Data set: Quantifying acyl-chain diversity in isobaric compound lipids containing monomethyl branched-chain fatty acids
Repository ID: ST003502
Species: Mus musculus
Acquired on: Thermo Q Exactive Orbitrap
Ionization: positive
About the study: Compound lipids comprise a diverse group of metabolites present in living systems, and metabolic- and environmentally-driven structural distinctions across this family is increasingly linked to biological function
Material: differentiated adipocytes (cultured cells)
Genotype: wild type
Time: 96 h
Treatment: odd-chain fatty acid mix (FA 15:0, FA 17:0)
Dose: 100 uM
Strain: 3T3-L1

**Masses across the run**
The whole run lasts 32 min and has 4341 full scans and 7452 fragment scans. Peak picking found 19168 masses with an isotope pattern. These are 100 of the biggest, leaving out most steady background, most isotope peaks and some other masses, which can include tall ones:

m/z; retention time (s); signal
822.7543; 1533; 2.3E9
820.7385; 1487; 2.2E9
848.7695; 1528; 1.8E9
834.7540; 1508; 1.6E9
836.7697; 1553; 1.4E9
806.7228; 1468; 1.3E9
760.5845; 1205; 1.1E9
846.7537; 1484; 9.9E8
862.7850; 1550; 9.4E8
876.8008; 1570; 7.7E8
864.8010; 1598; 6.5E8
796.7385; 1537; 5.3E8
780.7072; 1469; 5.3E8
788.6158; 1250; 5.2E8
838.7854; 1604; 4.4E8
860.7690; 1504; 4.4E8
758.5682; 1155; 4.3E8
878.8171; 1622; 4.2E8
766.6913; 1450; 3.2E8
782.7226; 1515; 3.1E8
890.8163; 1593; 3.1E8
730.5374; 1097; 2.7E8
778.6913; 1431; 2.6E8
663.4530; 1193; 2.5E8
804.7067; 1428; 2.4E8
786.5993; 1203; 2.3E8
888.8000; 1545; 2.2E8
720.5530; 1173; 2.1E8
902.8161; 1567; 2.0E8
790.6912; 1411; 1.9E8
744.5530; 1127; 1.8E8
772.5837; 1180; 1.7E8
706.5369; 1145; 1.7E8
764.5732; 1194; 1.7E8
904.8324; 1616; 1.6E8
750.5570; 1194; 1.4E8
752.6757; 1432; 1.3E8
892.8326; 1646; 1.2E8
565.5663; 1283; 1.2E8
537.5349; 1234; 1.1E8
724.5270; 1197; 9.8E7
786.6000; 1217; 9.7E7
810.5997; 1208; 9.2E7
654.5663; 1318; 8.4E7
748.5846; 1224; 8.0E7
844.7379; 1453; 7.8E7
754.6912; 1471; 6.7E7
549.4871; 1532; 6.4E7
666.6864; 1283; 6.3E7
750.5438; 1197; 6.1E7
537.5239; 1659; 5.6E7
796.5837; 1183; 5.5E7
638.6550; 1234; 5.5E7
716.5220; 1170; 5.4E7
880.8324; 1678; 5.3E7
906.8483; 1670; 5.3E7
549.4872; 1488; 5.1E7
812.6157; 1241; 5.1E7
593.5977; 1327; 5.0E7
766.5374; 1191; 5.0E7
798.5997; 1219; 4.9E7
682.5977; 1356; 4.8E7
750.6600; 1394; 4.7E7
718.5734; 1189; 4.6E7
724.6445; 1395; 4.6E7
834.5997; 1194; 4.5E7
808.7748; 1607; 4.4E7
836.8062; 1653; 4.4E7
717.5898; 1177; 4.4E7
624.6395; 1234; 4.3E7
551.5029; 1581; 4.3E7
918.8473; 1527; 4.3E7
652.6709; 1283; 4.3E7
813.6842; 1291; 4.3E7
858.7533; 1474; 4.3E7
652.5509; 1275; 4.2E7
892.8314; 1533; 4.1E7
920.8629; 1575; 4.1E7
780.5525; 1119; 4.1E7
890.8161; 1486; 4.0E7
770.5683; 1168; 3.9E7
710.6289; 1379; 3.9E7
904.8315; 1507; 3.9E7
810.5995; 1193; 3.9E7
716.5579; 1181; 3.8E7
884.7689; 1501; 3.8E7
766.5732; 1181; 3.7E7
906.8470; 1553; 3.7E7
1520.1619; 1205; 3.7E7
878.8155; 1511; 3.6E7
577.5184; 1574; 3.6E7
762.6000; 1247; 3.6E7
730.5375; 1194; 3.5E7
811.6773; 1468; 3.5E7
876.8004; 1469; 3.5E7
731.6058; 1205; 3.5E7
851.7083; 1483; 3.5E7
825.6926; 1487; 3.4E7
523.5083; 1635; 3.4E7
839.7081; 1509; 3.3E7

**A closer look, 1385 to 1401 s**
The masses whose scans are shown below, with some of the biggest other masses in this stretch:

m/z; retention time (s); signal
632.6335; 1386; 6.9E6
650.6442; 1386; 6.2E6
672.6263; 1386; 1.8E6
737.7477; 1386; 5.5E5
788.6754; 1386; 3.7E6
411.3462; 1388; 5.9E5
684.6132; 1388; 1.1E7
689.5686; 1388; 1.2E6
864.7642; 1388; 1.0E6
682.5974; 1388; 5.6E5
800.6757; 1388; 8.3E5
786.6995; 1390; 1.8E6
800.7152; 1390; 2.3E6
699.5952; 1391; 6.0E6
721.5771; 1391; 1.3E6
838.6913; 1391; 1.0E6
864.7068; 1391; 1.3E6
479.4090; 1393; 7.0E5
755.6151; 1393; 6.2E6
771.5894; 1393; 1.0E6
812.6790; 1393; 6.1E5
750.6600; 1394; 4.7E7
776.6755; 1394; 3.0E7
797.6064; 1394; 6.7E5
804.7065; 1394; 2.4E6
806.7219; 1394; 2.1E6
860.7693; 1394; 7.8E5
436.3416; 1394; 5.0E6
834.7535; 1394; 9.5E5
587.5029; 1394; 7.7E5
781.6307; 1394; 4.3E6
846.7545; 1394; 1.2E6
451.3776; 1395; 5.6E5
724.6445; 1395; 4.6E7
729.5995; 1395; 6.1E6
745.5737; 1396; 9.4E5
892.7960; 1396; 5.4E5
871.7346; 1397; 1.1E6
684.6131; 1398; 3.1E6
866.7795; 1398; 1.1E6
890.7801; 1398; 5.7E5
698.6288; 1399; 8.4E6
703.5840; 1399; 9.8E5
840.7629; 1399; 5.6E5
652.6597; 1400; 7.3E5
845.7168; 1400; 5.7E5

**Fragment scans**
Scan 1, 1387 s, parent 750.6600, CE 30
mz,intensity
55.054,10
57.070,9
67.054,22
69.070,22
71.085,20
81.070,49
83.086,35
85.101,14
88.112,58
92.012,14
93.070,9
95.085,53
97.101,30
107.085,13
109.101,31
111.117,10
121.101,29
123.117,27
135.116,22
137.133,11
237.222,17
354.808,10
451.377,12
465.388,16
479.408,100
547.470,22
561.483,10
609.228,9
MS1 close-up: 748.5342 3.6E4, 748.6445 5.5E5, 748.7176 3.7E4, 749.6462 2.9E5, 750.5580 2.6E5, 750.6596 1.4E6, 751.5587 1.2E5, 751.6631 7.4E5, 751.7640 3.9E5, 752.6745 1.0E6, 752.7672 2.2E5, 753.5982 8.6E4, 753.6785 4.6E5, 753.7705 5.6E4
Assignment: Composition C46H88NO6+; not identified further. (p = 1.00). Class: Glycerolipids.
Peaks: 55.054 = C4H7+ | 57.070 = C4H9+ | 67.054 = C5H7+ | 69.070 = C5H9+ | 71.085 = C5H11+ | 81.070 = C6H9+ | 83.086 = C6H11+ | 85.101 = C6H13+ | 93.070 = C7H9+ | 95.085 = C7H11+ | 97.101 = C7H13+ | 107.085 = C8H11+ | 109.101 = C8H13+ | 111.117 = C8H15+ | 121.101 = C9H13+ | 123.117 = C9H15+ | 135.116 = C10H15+ | 137.133 = C10H17+ | 237.222 = C16H29O+ | 451.377 = C28H51O4+ | 479.408 = C30H55O4+ | 547.470 = C35H63O4+

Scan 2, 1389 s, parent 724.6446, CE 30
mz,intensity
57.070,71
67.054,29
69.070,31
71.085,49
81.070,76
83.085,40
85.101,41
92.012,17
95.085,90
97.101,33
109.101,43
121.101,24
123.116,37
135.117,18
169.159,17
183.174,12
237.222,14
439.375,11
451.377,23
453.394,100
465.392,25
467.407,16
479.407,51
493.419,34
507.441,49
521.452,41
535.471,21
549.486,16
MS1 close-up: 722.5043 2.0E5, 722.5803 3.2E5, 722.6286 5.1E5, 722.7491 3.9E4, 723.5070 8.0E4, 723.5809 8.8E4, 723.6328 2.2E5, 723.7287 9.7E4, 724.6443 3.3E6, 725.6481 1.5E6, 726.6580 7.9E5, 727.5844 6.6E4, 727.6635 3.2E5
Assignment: triacylglycerol; TG 41:1; C44H82O6; [M+NH4]+.
Peaks: 57.070 = C4H9+ | 67.054 = C5H7+ | 69.070 = C5H9+ | 71.085 = C5H11+ | 81.070 = C6H9+ | 83.085 = C6H11+ | 85.101 = C6H13+ | 95.085 = C7H11+ | 97.101 = C7H13+ | 109.101 = C8H13+ | 121.101 = C9H13+ | 123.116 = C9H15+ | 135.117 = C10H15+ | 169.159 = C11H21O+ | 183.174 = C12H23O+ | 237.222 = C16H29O+ | 451.377 = C28H51O4+ | 453.394 = C28H53O4+ | 465.392 = C29H53O4+ | 467.407 = C29H55O4+ | 479.407 = C30H55O4+ | 507.441 = C32H59O4+ | 535.471 = C34H63O4+ | 549.486 = C35H65O4+

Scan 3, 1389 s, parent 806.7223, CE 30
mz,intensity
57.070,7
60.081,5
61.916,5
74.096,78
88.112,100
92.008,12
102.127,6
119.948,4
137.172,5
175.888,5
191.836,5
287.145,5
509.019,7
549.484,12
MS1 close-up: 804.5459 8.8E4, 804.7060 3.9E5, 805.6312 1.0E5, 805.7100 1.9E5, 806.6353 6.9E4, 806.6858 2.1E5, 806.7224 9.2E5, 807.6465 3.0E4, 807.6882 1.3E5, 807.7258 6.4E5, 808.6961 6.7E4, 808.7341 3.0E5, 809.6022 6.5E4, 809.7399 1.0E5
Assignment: Tentative composition C50H96NO6+. (p = 0.85).
Peaks: 57.070 = C4H9+

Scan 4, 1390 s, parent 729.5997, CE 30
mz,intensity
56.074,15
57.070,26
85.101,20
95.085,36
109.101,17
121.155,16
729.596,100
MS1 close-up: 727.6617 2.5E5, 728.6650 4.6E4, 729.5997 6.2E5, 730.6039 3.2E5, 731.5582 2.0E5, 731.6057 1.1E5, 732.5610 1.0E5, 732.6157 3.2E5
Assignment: Appears at about the same time as scan 2, and the two masses fit one molecule, C44H82O6, as [M+NH4]+ there and [M+Na]+ here. So this ion is probably C44H82NaO6+.
Peaks: 57.070 = C4H9+ | 85.101 = C6H13+ | 95.085 = C7H11+ | 109.101 = C8H13+ | 729.596 = C44H82NaO6+ (precursor)

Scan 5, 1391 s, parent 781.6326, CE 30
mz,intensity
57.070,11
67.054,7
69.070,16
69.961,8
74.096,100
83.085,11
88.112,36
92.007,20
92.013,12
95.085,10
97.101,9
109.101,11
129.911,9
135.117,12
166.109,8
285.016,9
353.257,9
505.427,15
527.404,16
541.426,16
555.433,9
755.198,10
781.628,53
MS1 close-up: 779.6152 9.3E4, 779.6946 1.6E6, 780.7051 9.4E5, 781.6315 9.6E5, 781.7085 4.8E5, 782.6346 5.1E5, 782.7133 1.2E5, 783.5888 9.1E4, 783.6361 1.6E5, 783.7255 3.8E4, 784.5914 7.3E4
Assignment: Composition C48H86NaO6+; not identified further. This ion alone may not settle the call.

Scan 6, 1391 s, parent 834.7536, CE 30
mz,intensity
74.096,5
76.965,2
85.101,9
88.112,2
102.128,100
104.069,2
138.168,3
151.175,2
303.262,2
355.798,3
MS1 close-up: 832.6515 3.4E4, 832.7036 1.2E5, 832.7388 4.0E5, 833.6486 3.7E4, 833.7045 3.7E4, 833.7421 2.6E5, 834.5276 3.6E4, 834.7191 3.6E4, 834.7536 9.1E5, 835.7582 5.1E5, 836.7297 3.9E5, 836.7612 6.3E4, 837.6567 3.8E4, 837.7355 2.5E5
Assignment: Tentative composition C52H100NO6+. (p = 0.84).
Peaks: 85.101 = C6H13+

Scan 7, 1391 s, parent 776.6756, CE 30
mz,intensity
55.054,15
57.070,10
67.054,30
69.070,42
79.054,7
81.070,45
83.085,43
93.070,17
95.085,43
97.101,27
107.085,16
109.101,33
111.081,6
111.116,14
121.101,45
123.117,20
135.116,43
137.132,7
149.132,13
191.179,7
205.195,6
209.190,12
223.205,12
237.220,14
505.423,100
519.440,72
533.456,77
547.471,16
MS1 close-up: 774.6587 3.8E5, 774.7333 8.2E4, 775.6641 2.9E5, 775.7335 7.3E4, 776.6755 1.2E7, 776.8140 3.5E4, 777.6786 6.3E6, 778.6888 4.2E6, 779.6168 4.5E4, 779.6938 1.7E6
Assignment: Comes out with scan 5, and the two masses fit one molecule, C48H86O6, as [M+Na]+ there and [M+NH4]+ here. [M+NH4]+ of TG 45:3, C48H86O6 (rule-based lipid annotation).
Peaks: 55.054 = C4H7+ | 57.070 = C4H9+ | 67.054 = C5H7+ | 69.070 = C5H9+ | 79.054 = C6H7+ | 81.070 = C6H9+ | 83.085 = C6H11+ | 93.070 = C7H9+ | 95.085 = C7H11+ | 97.101 = C7H13+ | 107.085 = C8H11+ | 109.101 = C8H13+ | 111.081 = C7H11O+ | 111.116 = C8H15+ | 121.101 = C9H13+ | 123.117 = C9H15+ | 135.116 = C10H15+ | 137.132 = C10H17+ | 149.132 = C11H17+ | 191.179 = C14H23+ | 205.195 = C15H25+ | 209.190 = C14H25O+ | 223.205 = C15H27O+ | 237.220 = C16H29O+ | 505.423 = C32H57O4+ | 519.440 = C33H59O4+ | 533.456 = C34H61O4+ | 547.471 = C35H63O4+

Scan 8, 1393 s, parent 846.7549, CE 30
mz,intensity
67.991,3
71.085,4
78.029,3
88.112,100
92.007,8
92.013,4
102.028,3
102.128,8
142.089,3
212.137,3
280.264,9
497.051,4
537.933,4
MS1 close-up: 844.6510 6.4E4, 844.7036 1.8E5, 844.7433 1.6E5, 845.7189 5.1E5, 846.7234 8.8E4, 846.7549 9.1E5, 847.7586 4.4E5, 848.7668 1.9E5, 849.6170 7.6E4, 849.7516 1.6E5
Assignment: Tentative composition C53H100NO6+. (p = 0.84).
Peaks: 71.085 = C5H11+ | 280.264 = C18H34NO+

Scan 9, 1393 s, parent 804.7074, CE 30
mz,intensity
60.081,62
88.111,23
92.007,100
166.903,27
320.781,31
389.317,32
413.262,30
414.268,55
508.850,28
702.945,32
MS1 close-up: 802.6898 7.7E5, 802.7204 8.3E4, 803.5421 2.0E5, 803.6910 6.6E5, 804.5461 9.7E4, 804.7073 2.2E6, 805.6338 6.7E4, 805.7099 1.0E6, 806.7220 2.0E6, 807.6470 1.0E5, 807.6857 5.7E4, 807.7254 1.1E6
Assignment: Tentative composition C50H94NO6+. This scan alone may not settle the call. Much of the strong signal is not assigned to this ion.

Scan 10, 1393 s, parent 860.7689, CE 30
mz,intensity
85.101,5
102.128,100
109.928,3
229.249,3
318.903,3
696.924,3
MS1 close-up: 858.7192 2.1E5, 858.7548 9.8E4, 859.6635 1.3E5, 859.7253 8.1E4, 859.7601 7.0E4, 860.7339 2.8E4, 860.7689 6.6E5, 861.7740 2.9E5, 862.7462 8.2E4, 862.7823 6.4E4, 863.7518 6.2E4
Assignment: Tentative composition C54H102NO6+. (p = 0.76).
Peaks: 85.101 = C6H13+

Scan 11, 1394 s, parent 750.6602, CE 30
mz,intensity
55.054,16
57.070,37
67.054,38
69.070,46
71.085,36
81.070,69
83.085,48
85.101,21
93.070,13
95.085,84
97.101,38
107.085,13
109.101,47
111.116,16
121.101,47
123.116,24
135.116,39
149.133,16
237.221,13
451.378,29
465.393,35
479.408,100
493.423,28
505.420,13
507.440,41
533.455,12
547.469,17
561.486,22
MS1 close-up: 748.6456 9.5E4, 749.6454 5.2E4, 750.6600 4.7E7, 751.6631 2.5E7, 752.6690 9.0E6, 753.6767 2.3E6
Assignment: [M+NH4]+ of TG 43:2, C46H84O6 (rule-based lipid annotation).
Peaks: 55.054 = C4H7+ | 57.070 = C4H9+ | 67.054 = C5H7+ | 69.070 = C5H9+ | 71.085 = C5H11+ | 81.070 = C6H9+ | 83.085 = C6H11+ | 85.101 = C6H13+ | 93.070 = C7H9+ | 95.085 = C7H11+ | 97.101 = C7H13+ | 107.085 = C8H11+ | 109.101 = C8H13+ | 111.116 = C8H15+ | 121.101 = C9H13+ | 123.116 = C9H15+ | 135.116 = C10H15+ | 149.133 = C11H17+ | 237.221 = C16H29O+ | 451.378 = C28H51O4+ | 465.393 = C29H53O4+ | 479.408 = C30H55O4+ | 493.423 = C31H57O4+ | 507.440 = C32H59O4+ | 533.455 = C34H61O4+ | 547.469 = C35H63O4+ | 561.486 = C36H65O4+

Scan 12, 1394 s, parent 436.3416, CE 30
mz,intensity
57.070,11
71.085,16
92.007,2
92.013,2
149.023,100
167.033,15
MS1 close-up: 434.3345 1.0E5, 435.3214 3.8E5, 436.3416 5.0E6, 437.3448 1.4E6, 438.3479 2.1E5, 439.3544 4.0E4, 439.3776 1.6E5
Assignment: C26H46NO4+; most likely C26H42O4 as [M+NH4]+. No structure assigned. (p = 0.93). Class: Benzene and substituted derivatives.
Ranked candidates for C26H42O4 [M+NH4]+: Dinonyl phthalate, CCCCCCCCCOC(=O)c1ccccc1C(=O)OCCCCCCCCC 0.11 | Octyl decyl phthalate, CCCCCCCCCCOC(=O)c1ccccc1C(=O)OCCCCCCCC 0.05 | 1-O-heptyl 2-O-undecyl benzene-1,2-dicarboxylate, CCCCCCCCCCCOC(=O)c1ccccc1C(=O)OCCCCCCC 0.04 | bis(2-ethylheptyl) benzene-1,2-dicarboxylate, CCCCCC(CC)COC(=O)c1ccccc1C(=O)OCC(CC)CCCCC 0.03 | other 0.77
Peaks: 57.070 = C4H9+ | 71.085 = C5H11+ | 149.023 = C8H5O3+ | 167.033 = C8H7O4+

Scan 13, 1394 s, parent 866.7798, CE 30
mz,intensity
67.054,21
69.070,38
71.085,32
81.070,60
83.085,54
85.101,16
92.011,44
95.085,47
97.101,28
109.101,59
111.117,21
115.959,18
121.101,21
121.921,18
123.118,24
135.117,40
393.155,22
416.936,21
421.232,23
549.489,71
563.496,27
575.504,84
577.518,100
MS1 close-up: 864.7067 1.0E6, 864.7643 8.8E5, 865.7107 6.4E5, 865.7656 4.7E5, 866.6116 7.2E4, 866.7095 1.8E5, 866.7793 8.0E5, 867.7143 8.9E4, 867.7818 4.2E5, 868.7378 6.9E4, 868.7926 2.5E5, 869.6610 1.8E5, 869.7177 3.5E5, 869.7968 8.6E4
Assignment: Tentative composition C53H104NO7+.
Peaks: 67.054 = C5H7+ | 69.070 = C5H9+ | 71.085 = C5H11+ | 81.070 = C6H9+ | 83.085 = C6H11+ | 85.101 = C6H13+ | 95.085 = C7H11+ | 97.101 = C7H13+ | 109.101 = C8H13+ | 111.117 = C8H15+ | 121.101 = C9H13+ | 135.117 = C10H15+ | 577.518 = C37H69O4+

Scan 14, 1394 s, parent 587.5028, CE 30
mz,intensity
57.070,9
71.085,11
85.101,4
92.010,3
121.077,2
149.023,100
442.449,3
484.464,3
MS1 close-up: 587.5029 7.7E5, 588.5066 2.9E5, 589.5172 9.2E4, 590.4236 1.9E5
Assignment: Composition C38H67O4+; not identified further. (p = 0.99). Class: Benzene and substituted derivatives.
Peaks: 57.070 = C4H9+ | 71.085 = C5H11+ | 149.023 = C8H5O3+

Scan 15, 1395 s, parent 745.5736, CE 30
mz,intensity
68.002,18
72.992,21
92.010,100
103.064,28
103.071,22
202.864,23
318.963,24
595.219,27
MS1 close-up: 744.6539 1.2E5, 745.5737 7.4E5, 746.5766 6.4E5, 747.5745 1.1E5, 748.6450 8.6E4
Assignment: Comes out with scan 2, and together they fit one molecule, C44H82O6, as [M+NH4]+ there and [M+K]+ here. The ion is then C44H82KO6+.
Peaks: 72.992 = C2HO3+

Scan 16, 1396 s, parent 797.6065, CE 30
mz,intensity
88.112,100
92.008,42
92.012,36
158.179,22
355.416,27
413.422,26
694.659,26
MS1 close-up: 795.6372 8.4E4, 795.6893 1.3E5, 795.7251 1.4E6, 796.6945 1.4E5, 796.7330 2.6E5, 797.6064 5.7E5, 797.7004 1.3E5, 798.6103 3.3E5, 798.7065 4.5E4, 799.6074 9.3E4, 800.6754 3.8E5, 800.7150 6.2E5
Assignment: Appears at about the same time as scan 7, and the two masses fit one molecule, C48H86O6, as [M+NH4]+ there and [M+K]+ here. That would make the ion C48H86KO6+.

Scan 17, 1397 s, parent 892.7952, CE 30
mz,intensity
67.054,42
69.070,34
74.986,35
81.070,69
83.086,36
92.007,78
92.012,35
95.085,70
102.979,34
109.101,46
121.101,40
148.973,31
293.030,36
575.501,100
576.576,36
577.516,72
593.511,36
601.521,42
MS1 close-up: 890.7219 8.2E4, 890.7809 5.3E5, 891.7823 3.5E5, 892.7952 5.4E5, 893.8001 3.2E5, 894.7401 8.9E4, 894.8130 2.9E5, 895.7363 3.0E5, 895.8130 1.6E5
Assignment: Tentative composition C55H106NO7+. (p = 0.51).
Peaks: 67.054 = C5H7+ | 69.070 = C5H9+ | 81.070 = C6H9+ | 83.086 = C6H11+ | 95.085 = C7H11+ | 109.101 = C8H13+ | 121.101 = C9H13+ | 575.501 = C37H67O4+ | 577.516 = C37H69O4+ | 593.511 = C37H69O5+

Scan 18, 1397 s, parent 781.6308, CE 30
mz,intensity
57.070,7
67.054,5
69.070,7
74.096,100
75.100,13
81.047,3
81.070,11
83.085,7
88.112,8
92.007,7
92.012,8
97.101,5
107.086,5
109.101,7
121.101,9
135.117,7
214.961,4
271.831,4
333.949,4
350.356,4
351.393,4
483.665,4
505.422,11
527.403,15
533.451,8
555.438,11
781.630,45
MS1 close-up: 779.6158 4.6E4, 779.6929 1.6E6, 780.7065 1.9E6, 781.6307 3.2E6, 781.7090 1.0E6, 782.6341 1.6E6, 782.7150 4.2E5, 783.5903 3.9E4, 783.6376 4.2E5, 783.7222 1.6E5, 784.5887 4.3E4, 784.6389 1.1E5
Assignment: Comes out with scan 7, and together they fit one molecule, C48H86O6, as [M+NH4]+ there and [M+Na]+ here. The ion is then C48H86NaO6+.

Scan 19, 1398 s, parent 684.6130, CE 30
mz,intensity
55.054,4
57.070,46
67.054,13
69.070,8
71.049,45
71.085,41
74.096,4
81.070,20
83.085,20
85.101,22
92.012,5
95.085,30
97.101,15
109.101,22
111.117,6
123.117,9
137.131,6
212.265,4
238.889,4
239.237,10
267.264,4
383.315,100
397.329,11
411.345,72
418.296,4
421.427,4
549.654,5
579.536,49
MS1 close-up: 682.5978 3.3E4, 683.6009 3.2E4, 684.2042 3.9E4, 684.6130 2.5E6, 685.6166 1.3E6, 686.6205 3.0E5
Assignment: Composition C41H82NO6+; not identified further. (p = 1.00). Class: Glycerolipids.
Peaks: 57.070 = C4H9+ | 67.054 = C5H7+ | 69.070 = C5H9+ | 71.049 = C4H7O+ | 71.085 = C5H11+ | 81.070 = C6H9+ | 83.085 = C6H11+ | 85.101 = C6H13+ | 95.085 = C7H11+ | 97.101 = C7H13+ | 109.101 = C8H13+ | 111.117 = C8H15+ | 123.117 = C9H15+ | 137.131 = C10H17+ | 239.237 = C16H31O+ | 383.315 = C23H43O4+ | 397.329 = C24H45O4+ | 411.345 = C25H47O4+ | 579.536 = C40H69NO+•

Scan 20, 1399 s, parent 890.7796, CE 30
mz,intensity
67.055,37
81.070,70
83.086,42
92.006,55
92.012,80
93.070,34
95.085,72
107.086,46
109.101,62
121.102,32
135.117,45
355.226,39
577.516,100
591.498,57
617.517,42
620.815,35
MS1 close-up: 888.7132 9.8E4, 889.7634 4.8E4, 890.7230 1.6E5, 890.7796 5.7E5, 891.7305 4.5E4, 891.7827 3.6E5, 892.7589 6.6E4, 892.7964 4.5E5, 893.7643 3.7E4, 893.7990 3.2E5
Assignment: Tentative composition C55H104NO7+. This scan alone may not settle the call. (p = 0.78).
Peaks: 67.055 = C5H7+ | 81.070 = C6H9+ | 83.086 = C6H11+ | 93.070 = C7H9+ | 95.085 = C7H11+ | 107.086 = C8H11+ | 109.101 = C8H13+ | 121.102 = C9H13+ | 135.117 = C10H15+ | 355.226 = C23H31O3+ | 577.516 = C37H69O4+ | 591.498 = C37H67O5+

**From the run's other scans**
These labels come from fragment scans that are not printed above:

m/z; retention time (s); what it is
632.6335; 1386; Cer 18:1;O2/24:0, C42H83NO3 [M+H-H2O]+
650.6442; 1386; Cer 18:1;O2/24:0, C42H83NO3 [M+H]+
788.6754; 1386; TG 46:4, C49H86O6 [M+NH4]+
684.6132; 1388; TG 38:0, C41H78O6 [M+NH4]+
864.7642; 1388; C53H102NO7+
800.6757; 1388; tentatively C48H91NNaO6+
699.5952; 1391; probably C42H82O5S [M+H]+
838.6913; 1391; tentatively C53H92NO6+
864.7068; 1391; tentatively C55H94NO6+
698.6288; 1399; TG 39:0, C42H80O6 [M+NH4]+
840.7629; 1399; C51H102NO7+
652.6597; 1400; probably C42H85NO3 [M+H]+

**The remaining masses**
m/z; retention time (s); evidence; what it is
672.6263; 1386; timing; probably [M+Na]+ of the molecule that gives 650.6442 (Cer 18:1;O2/24:0)
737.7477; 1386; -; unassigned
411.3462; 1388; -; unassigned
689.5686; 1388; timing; probably [M+Na]+ of the molecule that gives 684.6132 (TG 38:0)
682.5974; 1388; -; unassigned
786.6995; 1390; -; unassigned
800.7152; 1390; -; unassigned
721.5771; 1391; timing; probably [M+Na]+ of the molecule that gives 699.5952 (C42H82O5S)
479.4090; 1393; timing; probably an in-source fragment of the molecule that gives 750.6600 (TG 43:2)
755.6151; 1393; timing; probably [M+Na]+ of the molecule that gives 750.6600 (TG 43:2)
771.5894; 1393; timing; probably [M+K]+ of the molecule that gives 750.6600 (TG 43:2)
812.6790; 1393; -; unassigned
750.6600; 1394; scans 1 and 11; TG 43:2, C46H84O6 [M+NH4]+
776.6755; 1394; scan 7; TG 45:3, C48H86O6 [M+NH4]+
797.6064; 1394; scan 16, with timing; probably [M+K]+ of the molecule that gives 776.6755 (TG 45:3)
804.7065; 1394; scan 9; tentatively C50H94NO6+ (the spectrum may be mixed)
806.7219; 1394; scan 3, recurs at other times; tentatively C50H96NO6+ (perhaps background, or a peak's tail)
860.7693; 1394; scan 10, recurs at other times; tentatively C54H102NO6+ (perhaps background, or a peak's tail)
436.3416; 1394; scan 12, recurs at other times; probably C26H42O4 [M+NH4]+ (perhaps background, or a peak's tail)
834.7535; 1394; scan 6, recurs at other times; tentatively C52H100NO6+ (perhaps background, or a peak's tail)
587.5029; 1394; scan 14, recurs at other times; C38H67O4+ (perhaps background, or a peak's tail)
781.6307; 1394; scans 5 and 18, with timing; probably [M+Na]+ of the molecule that gives 776.6755 (TG 45:3)
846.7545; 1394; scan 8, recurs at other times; tentatively C53H100NO6+ (perhaps background, or a peak's tail)
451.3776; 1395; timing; probably an in-source fragment of the molecule that gives 750.6600 (TG 43:2)
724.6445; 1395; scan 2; TG 41:1, C44H82O6 [M+NH4]+
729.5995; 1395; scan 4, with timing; probably [M+Na]+ of the molecule that gives 724.6445 (TG 41:1)
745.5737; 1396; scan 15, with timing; probably [M+K]+ of the molecule that gives 724.6445 (TG 41:1)
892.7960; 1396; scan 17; tentatively C55H106NO7+
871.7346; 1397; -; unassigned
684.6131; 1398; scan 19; C41H82NO6+
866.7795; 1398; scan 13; tentatively C53H104NO7+
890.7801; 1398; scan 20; tentatively C55H104NO7+
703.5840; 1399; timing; probably [M+Na]+ of the molecule that gives 698.6288 (TG 39:0)
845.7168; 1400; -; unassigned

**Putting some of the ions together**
- At 1386 s, 2 masses probably come from one molecule, Cer 18:1;O2/24:0 (C42H83NO3): 650.6442 [M+H]+ and 672.6263 [M+Na]+.
- At 1388 s, 2 masses probably come from one molecule, TG 38:0 (C41H78O6): 684.6132 [M+NH4]+ and 689.5686 [M+Na]+.
- At 1391 s, 2 masses probably come from one molecule, C42H82O5S: 699.5952 [M+H]+ and 721.5771 [M+Na]+.
- At 1394 s, 5 masses probably come from one molecule, TG 43:2 (C46H84O6): 750.6600 [M+NH4]+, 755.6151 [M+Na]+, 771.5894 [M+K]+, 451.3776 fragment and 479.4090 fragment.
- At 1394 s, 3 masses probably come from one molecule, TG 45:3 (C48H86O6): 776.6755 [M+NH4]+, 781.6307 [M+Na]+ and 797.6064 [M+K]+.
- At 1395 s, 3 masses probably come from one molecule, TG 41:1 (C44H82O6): 724.6445 [M+NH4]+, 729.5995 [M+Na]+ and 745.5737 [M+K]+.
- At 1399 s, 2 masses probably come from one molecule, TG 39:0 (C42H80O6): 698.6288 [M+NH4]+ and 703.5840 [M+Na]+.